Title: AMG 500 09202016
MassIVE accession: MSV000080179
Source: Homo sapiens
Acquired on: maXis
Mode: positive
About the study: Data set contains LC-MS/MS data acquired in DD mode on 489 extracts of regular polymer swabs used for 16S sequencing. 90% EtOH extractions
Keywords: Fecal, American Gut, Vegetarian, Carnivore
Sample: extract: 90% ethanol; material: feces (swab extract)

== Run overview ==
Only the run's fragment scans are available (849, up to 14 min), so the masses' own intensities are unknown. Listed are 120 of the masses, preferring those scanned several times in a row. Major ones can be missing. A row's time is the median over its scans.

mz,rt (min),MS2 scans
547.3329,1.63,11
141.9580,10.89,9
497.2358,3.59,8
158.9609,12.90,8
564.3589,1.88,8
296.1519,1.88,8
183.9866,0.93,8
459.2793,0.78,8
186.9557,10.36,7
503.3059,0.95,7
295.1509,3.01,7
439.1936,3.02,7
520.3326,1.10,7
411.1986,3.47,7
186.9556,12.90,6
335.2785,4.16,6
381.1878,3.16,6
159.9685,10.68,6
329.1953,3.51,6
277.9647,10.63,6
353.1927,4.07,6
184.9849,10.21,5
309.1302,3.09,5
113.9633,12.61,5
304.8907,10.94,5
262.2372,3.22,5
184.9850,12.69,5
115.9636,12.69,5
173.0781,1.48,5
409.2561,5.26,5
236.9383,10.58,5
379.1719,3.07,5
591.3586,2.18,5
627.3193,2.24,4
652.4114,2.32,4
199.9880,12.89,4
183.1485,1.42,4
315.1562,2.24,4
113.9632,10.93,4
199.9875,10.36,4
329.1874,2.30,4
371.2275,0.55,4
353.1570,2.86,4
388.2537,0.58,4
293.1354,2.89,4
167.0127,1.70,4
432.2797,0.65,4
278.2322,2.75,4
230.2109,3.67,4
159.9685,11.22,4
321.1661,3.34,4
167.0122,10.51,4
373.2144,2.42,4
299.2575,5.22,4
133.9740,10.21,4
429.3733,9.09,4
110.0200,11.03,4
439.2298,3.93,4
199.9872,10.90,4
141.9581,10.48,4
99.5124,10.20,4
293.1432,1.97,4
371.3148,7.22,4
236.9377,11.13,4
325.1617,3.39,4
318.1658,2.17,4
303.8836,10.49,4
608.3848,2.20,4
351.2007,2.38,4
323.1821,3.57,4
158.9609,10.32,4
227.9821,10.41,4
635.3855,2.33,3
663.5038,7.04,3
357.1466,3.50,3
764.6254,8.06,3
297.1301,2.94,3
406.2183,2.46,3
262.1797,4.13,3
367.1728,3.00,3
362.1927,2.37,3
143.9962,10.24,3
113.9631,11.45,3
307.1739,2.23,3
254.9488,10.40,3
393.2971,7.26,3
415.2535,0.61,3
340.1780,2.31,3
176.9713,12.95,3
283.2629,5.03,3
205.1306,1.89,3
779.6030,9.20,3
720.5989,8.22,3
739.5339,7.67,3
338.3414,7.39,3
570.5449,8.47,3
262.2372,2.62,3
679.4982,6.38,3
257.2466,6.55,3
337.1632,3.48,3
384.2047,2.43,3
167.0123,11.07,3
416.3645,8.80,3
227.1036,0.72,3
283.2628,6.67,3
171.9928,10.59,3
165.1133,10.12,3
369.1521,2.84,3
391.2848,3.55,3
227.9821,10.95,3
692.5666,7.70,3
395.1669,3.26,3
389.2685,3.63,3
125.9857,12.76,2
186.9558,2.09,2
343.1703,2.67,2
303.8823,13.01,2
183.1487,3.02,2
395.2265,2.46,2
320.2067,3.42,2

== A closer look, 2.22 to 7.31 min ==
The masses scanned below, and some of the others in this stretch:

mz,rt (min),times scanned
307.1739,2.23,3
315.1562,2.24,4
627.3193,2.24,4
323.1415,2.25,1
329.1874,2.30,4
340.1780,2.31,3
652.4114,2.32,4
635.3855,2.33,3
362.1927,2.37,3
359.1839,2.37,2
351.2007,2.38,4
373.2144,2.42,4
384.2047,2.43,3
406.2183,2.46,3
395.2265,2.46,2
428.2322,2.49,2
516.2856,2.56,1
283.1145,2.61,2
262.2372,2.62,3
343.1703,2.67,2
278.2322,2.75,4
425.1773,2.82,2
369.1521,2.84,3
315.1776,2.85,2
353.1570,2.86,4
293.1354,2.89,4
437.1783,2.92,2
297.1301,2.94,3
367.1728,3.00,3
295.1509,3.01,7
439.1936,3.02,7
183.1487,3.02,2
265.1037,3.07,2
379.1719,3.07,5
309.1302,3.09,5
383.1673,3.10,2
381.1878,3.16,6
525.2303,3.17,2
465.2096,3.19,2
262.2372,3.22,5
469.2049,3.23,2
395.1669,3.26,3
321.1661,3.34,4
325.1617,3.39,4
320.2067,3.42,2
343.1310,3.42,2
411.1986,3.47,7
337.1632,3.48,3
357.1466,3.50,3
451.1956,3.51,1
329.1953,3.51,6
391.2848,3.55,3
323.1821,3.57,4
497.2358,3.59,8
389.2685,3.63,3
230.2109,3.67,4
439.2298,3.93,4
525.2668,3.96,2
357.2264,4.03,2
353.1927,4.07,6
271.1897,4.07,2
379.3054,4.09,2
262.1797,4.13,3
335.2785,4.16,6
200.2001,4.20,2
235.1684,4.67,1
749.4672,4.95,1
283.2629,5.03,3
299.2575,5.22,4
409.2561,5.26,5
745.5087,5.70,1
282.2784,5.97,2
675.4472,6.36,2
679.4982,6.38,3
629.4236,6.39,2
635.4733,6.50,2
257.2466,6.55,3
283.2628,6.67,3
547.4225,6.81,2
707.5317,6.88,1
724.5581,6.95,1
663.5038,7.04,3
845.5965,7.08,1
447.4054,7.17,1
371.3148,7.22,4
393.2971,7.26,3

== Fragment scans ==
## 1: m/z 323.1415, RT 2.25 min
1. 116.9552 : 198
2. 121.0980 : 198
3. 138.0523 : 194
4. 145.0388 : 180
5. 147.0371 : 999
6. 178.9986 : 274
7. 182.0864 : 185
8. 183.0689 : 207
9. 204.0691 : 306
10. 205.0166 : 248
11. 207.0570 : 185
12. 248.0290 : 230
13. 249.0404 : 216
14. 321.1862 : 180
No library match. No formula scored well.

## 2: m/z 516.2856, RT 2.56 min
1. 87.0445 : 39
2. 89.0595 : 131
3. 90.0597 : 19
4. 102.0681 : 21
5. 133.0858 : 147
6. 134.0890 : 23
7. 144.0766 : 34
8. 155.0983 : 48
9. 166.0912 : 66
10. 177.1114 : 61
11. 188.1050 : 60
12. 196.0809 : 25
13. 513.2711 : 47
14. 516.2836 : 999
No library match. No formula scored well.

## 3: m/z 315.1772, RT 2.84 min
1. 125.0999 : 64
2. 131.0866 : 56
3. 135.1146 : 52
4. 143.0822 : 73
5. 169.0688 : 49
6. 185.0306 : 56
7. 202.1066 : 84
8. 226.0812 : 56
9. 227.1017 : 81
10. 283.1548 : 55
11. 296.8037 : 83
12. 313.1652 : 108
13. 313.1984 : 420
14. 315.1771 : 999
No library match. No formula scored well. Mass differences fit C6H12O6 to 135.1146.

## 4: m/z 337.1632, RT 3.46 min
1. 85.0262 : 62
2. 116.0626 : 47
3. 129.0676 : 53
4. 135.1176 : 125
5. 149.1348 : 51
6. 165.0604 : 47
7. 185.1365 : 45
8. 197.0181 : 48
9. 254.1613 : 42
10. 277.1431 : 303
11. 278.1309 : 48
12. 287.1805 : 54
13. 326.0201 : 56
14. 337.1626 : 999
Tentative composition C16H26NaO6+. A better scan would help confirm this. Estimated probability 0.79.
Annotated peaks:
  85.0262 = C2H6NaO2+
  116.0626 = C9H8+•
  135.1176 = C10H15+
  277.1431 = C16H21O4+
  337.1626 = C16H26NaO6+ precursor

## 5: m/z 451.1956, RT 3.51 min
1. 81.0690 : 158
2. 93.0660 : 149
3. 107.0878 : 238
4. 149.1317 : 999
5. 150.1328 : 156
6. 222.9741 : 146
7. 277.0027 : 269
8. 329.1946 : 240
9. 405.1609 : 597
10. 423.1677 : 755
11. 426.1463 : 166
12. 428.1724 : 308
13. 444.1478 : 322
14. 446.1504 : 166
Ion C24H32FO5S+, likely [M+H]+ of C24H31FO5S; structure open.

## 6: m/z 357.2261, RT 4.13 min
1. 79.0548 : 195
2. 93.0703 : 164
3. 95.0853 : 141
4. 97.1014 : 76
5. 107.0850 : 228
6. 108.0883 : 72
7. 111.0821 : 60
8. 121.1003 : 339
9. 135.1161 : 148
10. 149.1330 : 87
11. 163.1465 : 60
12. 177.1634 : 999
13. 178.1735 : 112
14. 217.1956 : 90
Ion C19H33O6+, likely [M+H]+ of C19H32O6; structure open. Estimated probability 0.90.
Annotated peaks:
  79.0548 = C6H7+
  93.0703 = C7H9+
  95.0853 = C7H11+
  97.1014 = C7H13+
  107.0850 = C8H11+
  121.1003 = C9H13+
  135.1161 = C10H15+
  149.1330 = C11H17+
  177.1634 = C13H21+
  217.1956 = C16H25+

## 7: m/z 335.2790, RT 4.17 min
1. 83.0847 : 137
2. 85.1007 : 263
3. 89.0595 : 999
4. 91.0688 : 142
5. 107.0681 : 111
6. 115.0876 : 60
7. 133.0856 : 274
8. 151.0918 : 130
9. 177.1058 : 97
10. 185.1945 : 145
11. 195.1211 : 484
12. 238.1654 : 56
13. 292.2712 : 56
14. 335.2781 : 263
Ion C18H39O5+, likely [M+H]+ of C18H38O5; structure open. A better scan would help confirm this. Estimated probability 0.77.
Ranked candidates for C18H38O5 [M+H]+:
  2-[2-[2-(2-decoxyethoxy)ethoxy]ethoxy]ethanol, CCCCCCCCCCOCCOCCOCCOCCO, p=34%
  2-[2-[2-[2-(4-methylnonoxy)ethoxy]ethoxy]ethoxy]ethanol, CCCCCC(C)CCCOCCOCCOCCOCCO, p=5%
  2-[2-[2-[2-(3-methylnonoxy)ethoxy]ethoxy]ethoxy]ethanol, CCCCCCC(C)CCOCCOCCOCCOCCO, p=5%
  2-[2-[2-[2-(6-methylnonoxy)ethoxy]ethoxy]ethoxy]ethanol, CCCC(C)CCCCCOCCOCCOCCOCCO, p=4%
  2-[2-[2-[2-(5-methylnonoxy)ethoxy]ethoxy]ethoxy]ethanol, CCCCC(C)CCCCOCCOCCOCCOCCO, p=4%
  not listed, p=48%
Annotated peaks:
  83.0847 = C6H11+
  85.1007 = C6H13+
  335.2781 = C18H39O5+ precursor

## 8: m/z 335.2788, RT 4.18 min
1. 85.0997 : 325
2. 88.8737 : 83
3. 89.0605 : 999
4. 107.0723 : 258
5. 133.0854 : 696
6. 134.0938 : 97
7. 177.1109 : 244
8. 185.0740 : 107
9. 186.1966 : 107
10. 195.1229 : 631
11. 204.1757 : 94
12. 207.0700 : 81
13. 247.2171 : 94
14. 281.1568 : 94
Tentatively 2-[2-[2-(2-decoxyethoxy)ethoxy]ethoxy]ethanol, CCCCCCCCCCOCCOCCOCCOCCO or a related isomer (C18H38O5, [M+H]+). Estimated probability 0.52.
Annotated peaks:
  195.1229 = C8H19O5+

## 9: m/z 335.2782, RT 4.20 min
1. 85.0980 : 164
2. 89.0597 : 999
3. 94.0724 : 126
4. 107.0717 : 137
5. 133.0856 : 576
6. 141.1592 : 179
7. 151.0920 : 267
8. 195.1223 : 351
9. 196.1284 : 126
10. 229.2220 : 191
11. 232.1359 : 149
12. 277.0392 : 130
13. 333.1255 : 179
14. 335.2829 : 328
The ion is C18H39O5+. A better scan would help confirm this.

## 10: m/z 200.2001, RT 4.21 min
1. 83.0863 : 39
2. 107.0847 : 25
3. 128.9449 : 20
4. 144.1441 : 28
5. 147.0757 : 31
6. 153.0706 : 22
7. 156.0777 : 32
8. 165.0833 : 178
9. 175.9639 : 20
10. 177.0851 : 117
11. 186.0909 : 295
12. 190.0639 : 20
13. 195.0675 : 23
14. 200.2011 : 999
The ion is C12H26NO+.

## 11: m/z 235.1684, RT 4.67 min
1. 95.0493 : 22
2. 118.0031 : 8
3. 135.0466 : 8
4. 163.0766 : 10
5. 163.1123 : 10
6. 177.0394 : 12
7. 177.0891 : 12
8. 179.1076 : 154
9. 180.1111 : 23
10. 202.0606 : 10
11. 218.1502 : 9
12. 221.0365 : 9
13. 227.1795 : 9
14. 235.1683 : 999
Ion C15H23O2+, likely [M+H]+ of C15H22O2; structure open. Estimated probability 0.94.
Annotated peaks:
  95.0493 = C6H7O+
  163.1123 = C11H15O+ (loss of C4H8O)
  179.1076 = C11H15O2+ (loss of C4H8)
  235.1683 = C15H23O2+ precursor

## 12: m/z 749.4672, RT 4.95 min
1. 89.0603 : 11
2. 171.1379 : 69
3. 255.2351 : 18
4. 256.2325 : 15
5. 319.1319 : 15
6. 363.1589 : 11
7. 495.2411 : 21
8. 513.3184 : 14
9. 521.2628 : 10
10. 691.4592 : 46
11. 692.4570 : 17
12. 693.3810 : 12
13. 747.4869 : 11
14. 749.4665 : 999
Tentative composition C38H69O14+. Estimated probability 0.57.
Annotated peaks:
  89.0603 = C4H9O2+
  171.1379 = C10H19O2+
  319.1319 = C21H19O3+
  363.1589 = C23H23O4+
  495.2411 = C22H39O12+
  691.4592 = C36H67O12+ (loss of C2H2O2)
  749.4665 = C38H69O14+ precursor

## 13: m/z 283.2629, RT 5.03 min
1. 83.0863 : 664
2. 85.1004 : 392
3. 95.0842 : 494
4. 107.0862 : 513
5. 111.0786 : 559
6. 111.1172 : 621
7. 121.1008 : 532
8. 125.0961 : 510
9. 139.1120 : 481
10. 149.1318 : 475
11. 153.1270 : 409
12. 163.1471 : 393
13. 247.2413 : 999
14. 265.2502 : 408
A weak lead: FA 18:1, C18H34O2, [M+H]+. Estimated probability 0.51.
Annotated peaks:
  83.0863 = C6H11+
  85.1004 = C6H13+
  107.0862 = C8H11+
  111.1172 = C8H15+
  121.1008 = C9H13+
  125.0961 = C8H13O+
  139.1120 = C9H15O+
  149.1318 = C11H17+
  153.1270 = C10H17O+
  247.2413 = C18H31+ (loss of 2 H2O)

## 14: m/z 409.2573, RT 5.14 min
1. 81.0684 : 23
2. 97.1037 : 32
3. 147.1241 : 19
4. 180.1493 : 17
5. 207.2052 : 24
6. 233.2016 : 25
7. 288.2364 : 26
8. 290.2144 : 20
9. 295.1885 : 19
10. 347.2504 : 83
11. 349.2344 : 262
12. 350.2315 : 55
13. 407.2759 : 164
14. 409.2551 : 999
Tentative composition C21H38NaO6+. A better scan would help confirm this.

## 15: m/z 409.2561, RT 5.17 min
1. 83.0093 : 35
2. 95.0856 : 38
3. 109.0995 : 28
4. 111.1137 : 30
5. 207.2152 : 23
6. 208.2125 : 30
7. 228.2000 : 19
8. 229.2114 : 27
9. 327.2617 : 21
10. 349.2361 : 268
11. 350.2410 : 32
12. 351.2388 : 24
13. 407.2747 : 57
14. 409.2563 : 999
Tentative composition C21H38NaO6+. Estimated probability 0.70.
Annotated peaks:
  83.0093 = C2H4NaO2+
  95.0856 = C7H11+
  409.2563 = C21H38NaO6+ precursor

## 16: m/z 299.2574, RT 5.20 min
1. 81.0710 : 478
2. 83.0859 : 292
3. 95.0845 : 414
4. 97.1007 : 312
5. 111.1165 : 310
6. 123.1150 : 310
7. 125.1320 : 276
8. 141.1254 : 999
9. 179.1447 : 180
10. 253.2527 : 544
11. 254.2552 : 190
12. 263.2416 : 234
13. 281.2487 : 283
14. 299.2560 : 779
Ion C18H35O3+, likely [M+H]+ of C18H34O3; structure open.

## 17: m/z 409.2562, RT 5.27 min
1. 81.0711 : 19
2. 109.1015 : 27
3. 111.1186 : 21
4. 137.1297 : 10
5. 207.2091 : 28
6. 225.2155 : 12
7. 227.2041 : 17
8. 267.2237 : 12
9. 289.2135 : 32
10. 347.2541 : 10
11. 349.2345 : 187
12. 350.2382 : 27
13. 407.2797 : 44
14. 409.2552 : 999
Tentative composition C21H38NaO6+. Estimated probability 0.63.
Annotated peaks:
  109.1015 = C8H13+
  289.2135 = C17H30NaO2+
  347.2541 = C20H36NaO3+ (loss of CH2O3)
  349.2345 = C19H34NaO4+ (loss of C2H4O2)
  409.2552 = C21H38NaO6+ precursor

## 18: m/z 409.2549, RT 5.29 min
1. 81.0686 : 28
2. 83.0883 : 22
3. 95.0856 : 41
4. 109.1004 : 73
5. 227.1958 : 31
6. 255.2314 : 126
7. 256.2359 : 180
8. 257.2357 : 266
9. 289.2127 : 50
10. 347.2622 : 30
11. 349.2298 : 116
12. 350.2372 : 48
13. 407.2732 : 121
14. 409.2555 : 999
Tentative composition C21H38NaO6+. A better scan would help confirm this.

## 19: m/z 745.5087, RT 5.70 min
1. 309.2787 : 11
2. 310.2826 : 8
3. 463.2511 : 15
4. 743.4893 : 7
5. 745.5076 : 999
Ion C38H74NaO12+, likely [M+Na]+ of C38H74O12; structure open. Estimated probability 0.97.
Ranked candidates for C38H74O12 [M+Na]+:
  CCCCCCCCC=CCCCCCCCC(=O)OCCOCCOCCOCCOCCOCCOCCOCCOCCOCCO (in silico), p=23%
  not listed, p=77%
Annotated peaks:
  309.2787 = C20H37O2+
  745.5076 = C38H74NaO12+ precursor

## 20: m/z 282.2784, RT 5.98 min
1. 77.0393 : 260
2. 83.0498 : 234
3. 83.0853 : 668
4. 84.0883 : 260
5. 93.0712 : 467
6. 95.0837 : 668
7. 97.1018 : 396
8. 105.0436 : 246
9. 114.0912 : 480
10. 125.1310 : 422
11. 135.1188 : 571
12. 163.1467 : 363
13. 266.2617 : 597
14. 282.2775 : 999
The ion is C18H36NO+.

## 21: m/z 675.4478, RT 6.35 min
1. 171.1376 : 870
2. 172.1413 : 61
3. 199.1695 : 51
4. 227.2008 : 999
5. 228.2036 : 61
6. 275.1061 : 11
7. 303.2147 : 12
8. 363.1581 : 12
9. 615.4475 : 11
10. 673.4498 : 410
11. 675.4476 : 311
Tentative composition C34H66NaO11+. The selected precursor is its M+2 isotope peak. Estimated probability 0.57.

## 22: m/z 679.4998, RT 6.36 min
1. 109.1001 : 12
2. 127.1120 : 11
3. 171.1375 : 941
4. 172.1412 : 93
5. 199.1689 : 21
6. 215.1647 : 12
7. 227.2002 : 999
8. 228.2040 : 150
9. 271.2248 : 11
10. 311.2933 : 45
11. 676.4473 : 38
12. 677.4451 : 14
Likely CCCCCCCCCCCC(=O)OCCOCCOCCOCCOCCOCCOCCOCCOC(=O)CCCCCCC or a close isomer (C36H70O11, [M+H]+). Estimated probability 0.74.
Annotated peaks:
  171.1375 = C10H19O2+
  227.2002 = C14H27O2+
  311.2933 = C20H39O2+

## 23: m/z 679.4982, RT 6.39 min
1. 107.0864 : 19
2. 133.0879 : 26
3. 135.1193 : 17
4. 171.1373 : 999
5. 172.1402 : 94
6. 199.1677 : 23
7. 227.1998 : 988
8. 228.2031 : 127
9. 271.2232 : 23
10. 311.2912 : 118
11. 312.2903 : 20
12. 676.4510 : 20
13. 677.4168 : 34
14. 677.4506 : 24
Likely CCCCCCCCCCCC(=O)OCCOCCOCCOCCOCCOCCOCCOCCOC(=O)CCCCCCC or a close isomer (C36H70O11, [M+H]+). Estimated probability 0.74.
Annotated peaks:
  171.1373 = C10H19O2+
  227.1998 = C14H27O2+

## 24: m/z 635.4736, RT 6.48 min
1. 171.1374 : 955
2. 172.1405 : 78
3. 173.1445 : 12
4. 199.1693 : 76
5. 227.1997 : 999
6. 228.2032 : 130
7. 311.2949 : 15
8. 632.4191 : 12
Tentatively CCCCCCCCCCCC(=O)OCCOCCOCCOCCOCCOCCOCCOC(=O)CCCCCCC or a related isomer (C34H66O10, [M+H]+). Estimated probability 0.69.
Annotated peaks:
  171.1374 = C10H19O2+
  199.1693 = C12H23O2+
  227.1997 = C14H27O2+

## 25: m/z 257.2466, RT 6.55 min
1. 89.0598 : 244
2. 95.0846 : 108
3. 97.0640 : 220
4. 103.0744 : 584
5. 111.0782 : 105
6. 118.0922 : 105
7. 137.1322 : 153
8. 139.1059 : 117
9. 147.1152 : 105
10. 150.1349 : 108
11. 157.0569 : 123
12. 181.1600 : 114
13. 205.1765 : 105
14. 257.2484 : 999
Ion C16H33O2+, likely [M+H]+ of C16H32O2; structure open. Estimated probability 0.88.
Annotated peaks:
  95.0846 = C7H11+
  97.0640 = C6H9O+
  103.0744 = C5H11O2+
  137.1322 = C10H17+
  257.2484 = C16H33O2+ precursor

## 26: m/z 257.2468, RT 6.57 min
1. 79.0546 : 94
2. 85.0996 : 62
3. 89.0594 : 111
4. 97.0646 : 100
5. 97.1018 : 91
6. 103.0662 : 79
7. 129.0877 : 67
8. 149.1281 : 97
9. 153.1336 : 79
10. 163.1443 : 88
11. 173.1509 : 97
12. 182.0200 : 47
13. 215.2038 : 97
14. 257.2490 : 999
Ion C16H33O2+, likely [M+H]+ of C16H32O2; structure open.

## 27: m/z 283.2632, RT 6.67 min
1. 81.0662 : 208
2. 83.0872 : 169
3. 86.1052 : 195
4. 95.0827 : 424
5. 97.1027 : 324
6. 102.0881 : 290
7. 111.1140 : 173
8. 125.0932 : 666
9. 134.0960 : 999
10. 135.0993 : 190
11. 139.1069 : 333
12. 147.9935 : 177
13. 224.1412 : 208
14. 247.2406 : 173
Ion C18H35O2+, likely [M+H]+ of C18H34O2; structure open. Some main peaks are unassigned, so the spectrum may be mixed.

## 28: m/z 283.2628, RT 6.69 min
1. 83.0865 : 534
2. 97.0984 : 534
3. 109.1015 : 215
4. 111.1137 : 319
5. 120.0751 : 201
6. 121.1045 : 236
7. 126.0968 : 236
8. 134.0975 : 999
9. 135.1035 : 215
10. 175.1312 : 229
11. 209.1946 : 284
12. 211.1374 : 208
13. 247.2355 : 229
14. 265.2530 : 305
The ion is C18H35O2+.

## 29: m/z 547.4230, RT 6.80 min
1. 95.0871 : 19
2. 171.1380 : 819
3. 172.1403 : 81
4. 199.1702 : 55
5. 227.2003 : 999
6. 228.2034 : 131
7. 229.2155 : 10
Tentatively CCCCCCCCCCCC(=O)OCCOCCOCCOCCOCCOC(=O)CCCCCCC or a related isomer (C30H58O8, [M+H]+). Estimated probability 0.70. Likely class: Glycerolipids.
Annotated peaks:
  171.1380 = C10H19O2+
  199.1702 = C12H23O2+
  227.2003 = C14H27O2+

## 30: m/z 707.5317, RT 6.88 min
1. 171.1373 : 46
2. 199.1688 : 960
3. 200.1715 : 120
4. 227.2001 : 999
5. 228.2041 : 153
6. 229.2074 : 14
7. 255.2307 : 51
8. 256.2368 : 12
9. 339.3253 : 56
Likely CCCCCCCCCCCC(=O)OCCOCCOCCOCCOCCOCCOCCOCCOC(=O)CCCCCCCCC or a close isomer (C38H74O11, [M+H]+). Estimated probability 0.75.
Annotated peaks:
  171.1373 = C10H19O2+
  199.1688 = C12H23O2+
  227.2001 = C14H27O2+
  255.2307 = C16H31O2+
  339.3253 = C22H43O2+

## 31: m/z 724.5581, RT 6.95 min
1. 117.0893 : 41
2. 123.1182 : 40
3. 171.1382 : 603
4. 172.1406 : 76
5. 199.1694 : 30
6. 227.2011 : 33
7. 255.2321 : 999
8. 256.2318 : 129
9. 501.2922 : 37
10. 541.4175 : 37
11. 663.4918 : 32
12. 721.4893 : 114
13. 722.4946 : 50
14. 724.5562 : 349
Comes out with scan 30, and the two masses fit one molecule, C38H74O11, as [M+H]+ there and [M+NH4]+ here. That would make the ion C38H78NO11+.
Ranked candidates for C38H74O11 [M+NH4]+:
  CCCCCCCCCCCCCC(=O)OCCOCCOCCOCCOCCOCCOCCOCCOC(=O)CCCCCCC (in silico), p=18%
  CCCCCCCCCCCC(=O)OCCOCCOCCOCCOCCOCCOCCOCCOC(=O)CCCCCCCCC, p=4%
  not listed, p=78%
Annotated peaks:
  171.1382 = C10H19O2+
  255.2321 = C16H31O2+
  724.5562 = C38H78NO11+ precursor

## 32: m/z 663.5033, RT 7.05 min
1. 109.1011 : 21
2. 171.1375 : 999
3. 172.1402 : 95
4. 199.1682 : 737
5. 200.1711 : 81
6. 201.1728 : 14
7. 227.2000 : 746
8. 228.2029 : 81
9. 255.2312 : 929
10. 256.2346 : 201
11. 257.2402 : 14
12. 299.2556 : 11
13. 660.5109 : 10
The ion is C36H71O10+. This ion alone may not settle the call. Estimated probability 0.96.
Annotated peaks:
  171.1375 = C10H19O2+
  199.1682 = C12H23O2+
  227.2000 = C14H27O2+
  255.2312 = C16H31O2+

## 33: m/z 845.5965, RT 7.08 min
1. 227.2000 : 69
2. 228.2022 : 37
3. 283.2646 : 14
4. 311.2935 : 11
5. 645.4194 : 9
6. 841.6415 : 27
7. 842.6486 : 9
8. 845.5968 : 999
Tentatively CCCCCCCCCCCC(=O)OCCOCCOCCOCCOCCOCCOCCOCCOCCOCCOC(=O)CCCCCCCCCCC or a related isomer (C44H86O13, [M+Na]+). Estimated probability 0.68.
Annotated peaks:
  227.2000 = C14H27O2+
  283.2646 = C18H35O2+
  311.2935 = C20H39O2+
  645.4194 = C32H62NaO11+
  845.5968 = C44H86NaO13+ precursor

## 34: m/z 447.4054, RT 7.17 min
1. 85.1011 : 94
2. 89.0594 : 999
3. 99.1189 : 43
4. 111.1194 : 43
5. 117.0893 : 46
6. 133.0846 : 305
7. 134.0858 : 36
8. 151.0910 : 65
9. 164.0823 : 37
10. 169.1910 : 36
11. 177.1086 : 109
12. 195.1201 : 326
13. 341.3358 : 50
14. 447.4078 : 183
Ion C26H55O5+, likely [M+H]+ of C26H54O5; structure open. Estimated probability 0.92.
Ranked candidates for C26H54O5 [M+H]+:
  2-[2-[2-(2-octadecoxyethoxy)ethoxy]ethoxy]ethanol, CCCCCCCCCCCCCCCCCCOCCOCCOCCOCCO, p=49%
  not listed, p=51%
Annotated peaks:
  85.1011 = C6H13+
  447.4078 = C26H55O5+ precursor

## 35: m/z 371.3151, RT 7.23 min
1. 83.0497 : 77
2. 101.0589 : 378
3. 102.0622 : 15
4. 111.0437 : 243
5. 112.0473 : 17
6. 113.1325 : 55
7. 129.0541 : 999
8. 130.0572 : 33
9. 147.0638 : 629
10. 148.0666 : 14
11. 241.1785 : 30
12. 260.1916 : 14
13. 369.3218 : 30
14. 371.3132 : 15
[M+H]+ of C22H42O4, probably Di(2-ethylhexyl) adipate, CCCCC(CC)COC(=O)CCCCC(=O)OCC(CC)CCCC. Estimated probability 0.71. Likely class: Fatty Acyls.
Ranked candidates for C22H42O4 [M+H]+:
  Di(2-ethylhexyl) adipate, CCCCC(CC)COC(=O)CCCCC(=O)OCC(CC)CCCC, p=71%
  bis(2,2,4-trimethylpentyl) hexanedioate, CC(C)CC(C)(C)COC(=O)CCCCC(=O)OCC(C)(C)CC(C)C, p=5%
  Dioctyl adipate, CCCCCCCCOC(=O)CCCCC(=O)OCCCCCCCC, p=4%
  not listed, p=20%
Annotated peaks:
  83.0497 = C5H7O+
  101.0589 = C5H9O2+
  111.0437 = C6H7O2+
  113.1325 = C8H17+
  129.0541 = C6H9O3+
  371.3132 = C22H43O4+ precursor

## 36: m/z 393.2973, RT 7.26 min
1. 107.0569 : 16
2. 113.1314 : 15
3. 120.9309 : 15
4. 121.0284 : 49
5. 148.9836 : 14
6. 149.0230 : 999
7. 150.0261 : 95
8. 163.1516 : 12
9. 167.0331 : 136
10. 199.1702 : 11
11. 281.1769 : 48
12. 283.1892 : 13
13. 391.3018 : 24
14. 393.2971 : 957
Elutes with scan 35, and the two masses fit one molecule, C22H42O4, as [M+H]+ there and [M+Na]+ here. The ion is then C22H42NaO4+.

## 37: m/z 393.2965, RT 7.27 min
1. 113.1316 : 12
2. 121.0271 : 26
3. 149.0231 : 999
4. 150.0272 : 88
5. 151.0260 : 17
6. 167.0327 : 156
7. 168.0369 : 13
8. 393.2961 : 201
Elutes with scan 35, and the two masses fit one molecule, C22H42O4, as [M+H]+ there and [M+Na]+ here. That would make the ion C22H42NaO4+.

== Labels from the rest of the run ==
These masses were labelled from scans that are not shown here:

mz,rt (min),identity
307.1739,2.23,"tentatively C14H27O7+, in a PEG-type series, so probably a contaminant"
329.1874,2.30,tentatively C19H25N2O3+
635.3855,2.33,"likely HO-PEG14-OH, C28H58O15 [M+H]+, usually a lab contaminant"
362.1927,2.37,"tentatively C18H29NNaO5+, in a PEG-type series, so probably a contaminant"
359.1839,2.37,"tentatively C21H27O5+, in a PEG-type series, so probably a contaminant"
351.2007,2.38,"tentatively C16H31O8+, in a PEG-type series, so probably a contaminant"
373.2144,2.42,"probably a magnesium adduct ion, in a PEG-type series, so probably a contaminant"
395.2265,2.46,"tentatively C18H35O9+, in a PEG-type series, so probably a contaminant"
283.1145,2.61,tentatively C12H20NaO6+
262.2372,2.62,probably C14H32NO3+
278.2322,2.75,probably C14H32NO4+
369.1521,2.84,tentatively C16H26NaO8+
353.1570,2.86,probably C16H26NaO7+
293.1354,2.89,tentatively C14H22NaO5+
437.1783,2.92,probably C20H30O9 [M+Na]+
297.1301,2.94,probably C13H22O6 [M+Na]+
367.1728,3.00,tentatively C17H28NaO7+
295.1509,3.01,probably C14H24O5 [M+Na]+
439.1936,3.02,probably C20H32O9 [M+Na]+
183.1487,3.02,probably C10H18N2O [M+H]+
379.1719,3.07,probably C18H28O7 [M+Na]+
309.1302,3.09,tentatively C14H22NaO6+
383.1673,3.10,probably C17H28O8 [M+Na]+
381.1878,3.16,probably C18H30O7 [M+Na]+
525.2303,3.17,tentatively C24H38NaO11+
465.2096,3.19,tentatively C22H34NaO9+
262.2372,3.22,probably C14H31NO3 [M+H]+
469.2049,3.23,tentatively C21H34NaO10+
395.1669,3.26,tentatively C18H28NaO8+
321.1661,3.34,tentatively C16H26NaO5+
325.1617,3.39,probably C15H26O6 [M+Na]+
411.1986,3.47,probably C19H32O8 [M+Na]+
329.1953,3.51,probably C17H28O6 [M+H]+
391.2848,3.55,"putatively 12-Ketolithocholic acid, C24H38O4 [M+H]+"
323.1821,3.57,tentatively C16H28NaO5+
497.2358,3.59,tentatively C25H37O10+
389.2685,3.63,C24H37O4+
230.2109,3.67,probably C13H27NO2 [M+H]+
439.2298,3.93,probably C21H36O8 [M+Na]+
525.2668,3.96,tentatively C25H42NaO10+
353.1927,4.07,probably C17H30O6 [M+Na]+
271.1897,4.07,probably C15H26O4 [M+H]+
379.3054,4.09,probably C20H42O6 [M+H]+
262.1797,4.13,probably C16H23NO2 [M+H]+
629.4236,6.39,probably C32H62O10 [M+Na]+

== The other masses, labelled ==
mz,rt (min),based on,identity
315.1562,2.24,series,"likely a PEG-type polymer or detergent, in a series with steps of C2H4O"
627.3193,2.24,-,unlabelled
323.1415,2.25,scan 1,unlabelled
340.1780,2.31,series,"likely a PEG-type polymer or detergent, in a series with steps of C2H4O"
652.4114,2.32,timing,"probably [M+NH4]+ of the molecule that gives 635.3855 (likely HO-PEG14-OH), usually a lab contaminant"
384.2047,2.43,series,"likely a PEG-type polymer or detergent, in a series with steps of C2H4O"
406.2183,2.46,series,"likely a PEG-type polymer or detergent, in a series with steps of C2H4O"
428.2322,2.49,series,"likely a PEG-type polymer or detergent, in a series with steps of C2H4O"
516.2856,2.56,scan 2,unlabelled
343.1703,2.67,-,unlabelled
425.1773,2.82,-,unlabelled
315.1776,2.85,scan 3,unlabelled
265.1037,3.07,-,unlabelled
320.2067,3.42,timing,probably [M+NH4]+ of the molecule that gives 325.1617 (C15H26O6)
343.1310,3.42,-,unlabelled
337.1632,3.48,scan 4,tentatively C16H26NaO6+
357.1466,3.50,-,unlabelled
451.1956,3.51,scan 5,probably C24H31FO5S [M+H]+
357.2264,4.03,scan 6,probably C19H32O6 [M+H]+
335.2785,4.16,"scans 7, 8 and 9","tentatively 2-[2-[2-(2-decoxyethoxy)ethoxy]ethoxy]ethanol or an isomer, C18H38O5 [M+H]+, usually a lab contaminant"
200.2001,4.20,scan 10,probably C12H26NO+
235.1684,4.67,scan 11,probably C15H22O2 [M+H]+
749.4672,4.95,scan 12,tentatively C38H69O14+
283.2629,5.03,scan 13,"tentatively FA 18:1, C18H34O2 [M+H]+"
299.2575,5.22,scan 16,probably C18H34O3 [M+H]+
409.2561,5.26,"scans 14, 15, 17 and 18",tentatively C21H38NaO6+
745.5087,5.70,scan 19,probably C38H74O12 [M+Na]+
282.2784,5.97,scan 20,probably C18H36NO+
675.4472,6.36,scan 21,perhaps an isotope peak of C34H66NaO11+
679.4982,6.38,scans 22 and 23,"likely CCCCCCCCCCCC(=O)OCCOCCOCCOCCOCCOCCOCCOCCOC(=O)CCCCCCC or an isomer, C36H70O11 [M+H]+, usually a lab contaminant"
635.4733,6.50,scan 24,"tentatively CCCCCCCCCCCC(=O)OCCOCCOCCOCCOCCOCCOCCOC(=O)CCCCCCC or an isomer, C34H66O10 [M+H]+, usually a lab contaminant"
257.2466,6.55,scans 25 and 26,probably C16H32O2 [M+H]+
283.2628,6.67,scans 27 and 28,probably C18H34O2 [M+H]+ (the spectrum may be mixed)
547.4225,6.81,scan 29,"tentatively CCCCCCCCCCCC(=O)OCCOCCOCCOCCOCCOC(=O)CCCCCCC or an isomer, C30H58O8 [M+H]+, usually a lab contaminant"
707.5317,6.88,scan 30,"likely CCCCCCCCCCCC(=O)OCCOCCOCCOCCOCCOCCOCCOCCOC(=O)CCCCCCCCC or an isomer, C38H74O11 [M+H]+, usually a lab contaminant"
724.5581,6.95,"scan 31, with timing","probably [M+NH4]+ of the molecule that gives 707.5317 (C38H74O11), usually a lab contaminant"
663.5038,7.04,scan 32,probably C36H71O10+
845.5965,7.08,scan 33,"tentatively CCCCCCCCCCCC(=O)OCCOCCOCCOCCOCCOCCOCCOCCOCCOCCOC(=O)CCCCCCCCCCC or an isomer, C44H86O13 [M+Na]+, usually a lab contaminant"
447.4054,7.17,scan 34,probably C26H54O5 [M+H]+
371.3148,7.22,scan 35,"likely Di(2-ethylhexyl) adipate, C22H42O4 [M+H]+, usually a lab contaminant"
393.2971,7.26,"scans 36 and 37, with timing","probably [M+Na]+ of the molecule that gives 371.3148 (likely Di(2-ethylhexyl) adipate), usually a lab contaminant"

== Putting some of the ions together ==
- At 2.33 min, 2 masses probably come from one molecule, likely HO-PEG14-OH (C28H58O15), usually a lab contaminant: 635.3855 [M+H]+ and 652.4114 [M+NH4]+.
- At 3.39 min, 2 masses probably come from one molecule, C15H26O6: 325.1617 [M+Na]+ and 320.2067 [M+NH4]+.
- At 6.88 min, 2 masses probably come from one molecule, likely CCCCCCCCCCCC(=O)OCCOCCOCCOCCOCCOCCOCCOCCOC(=O)CCCCCCCCC or an isomer (C38H74O11), usually a lab contaminant: 707.5317 [M+H]+ and 724.5581 [M+NH4]+.
- At 7.22 min, 2 masses probably come from one molecule, likely Di(2-ethylhexyl) adipate (C22H42O4), usually a lab contaminant: 371.3148 [M+H]+ and 393.2971 [M+Na]+.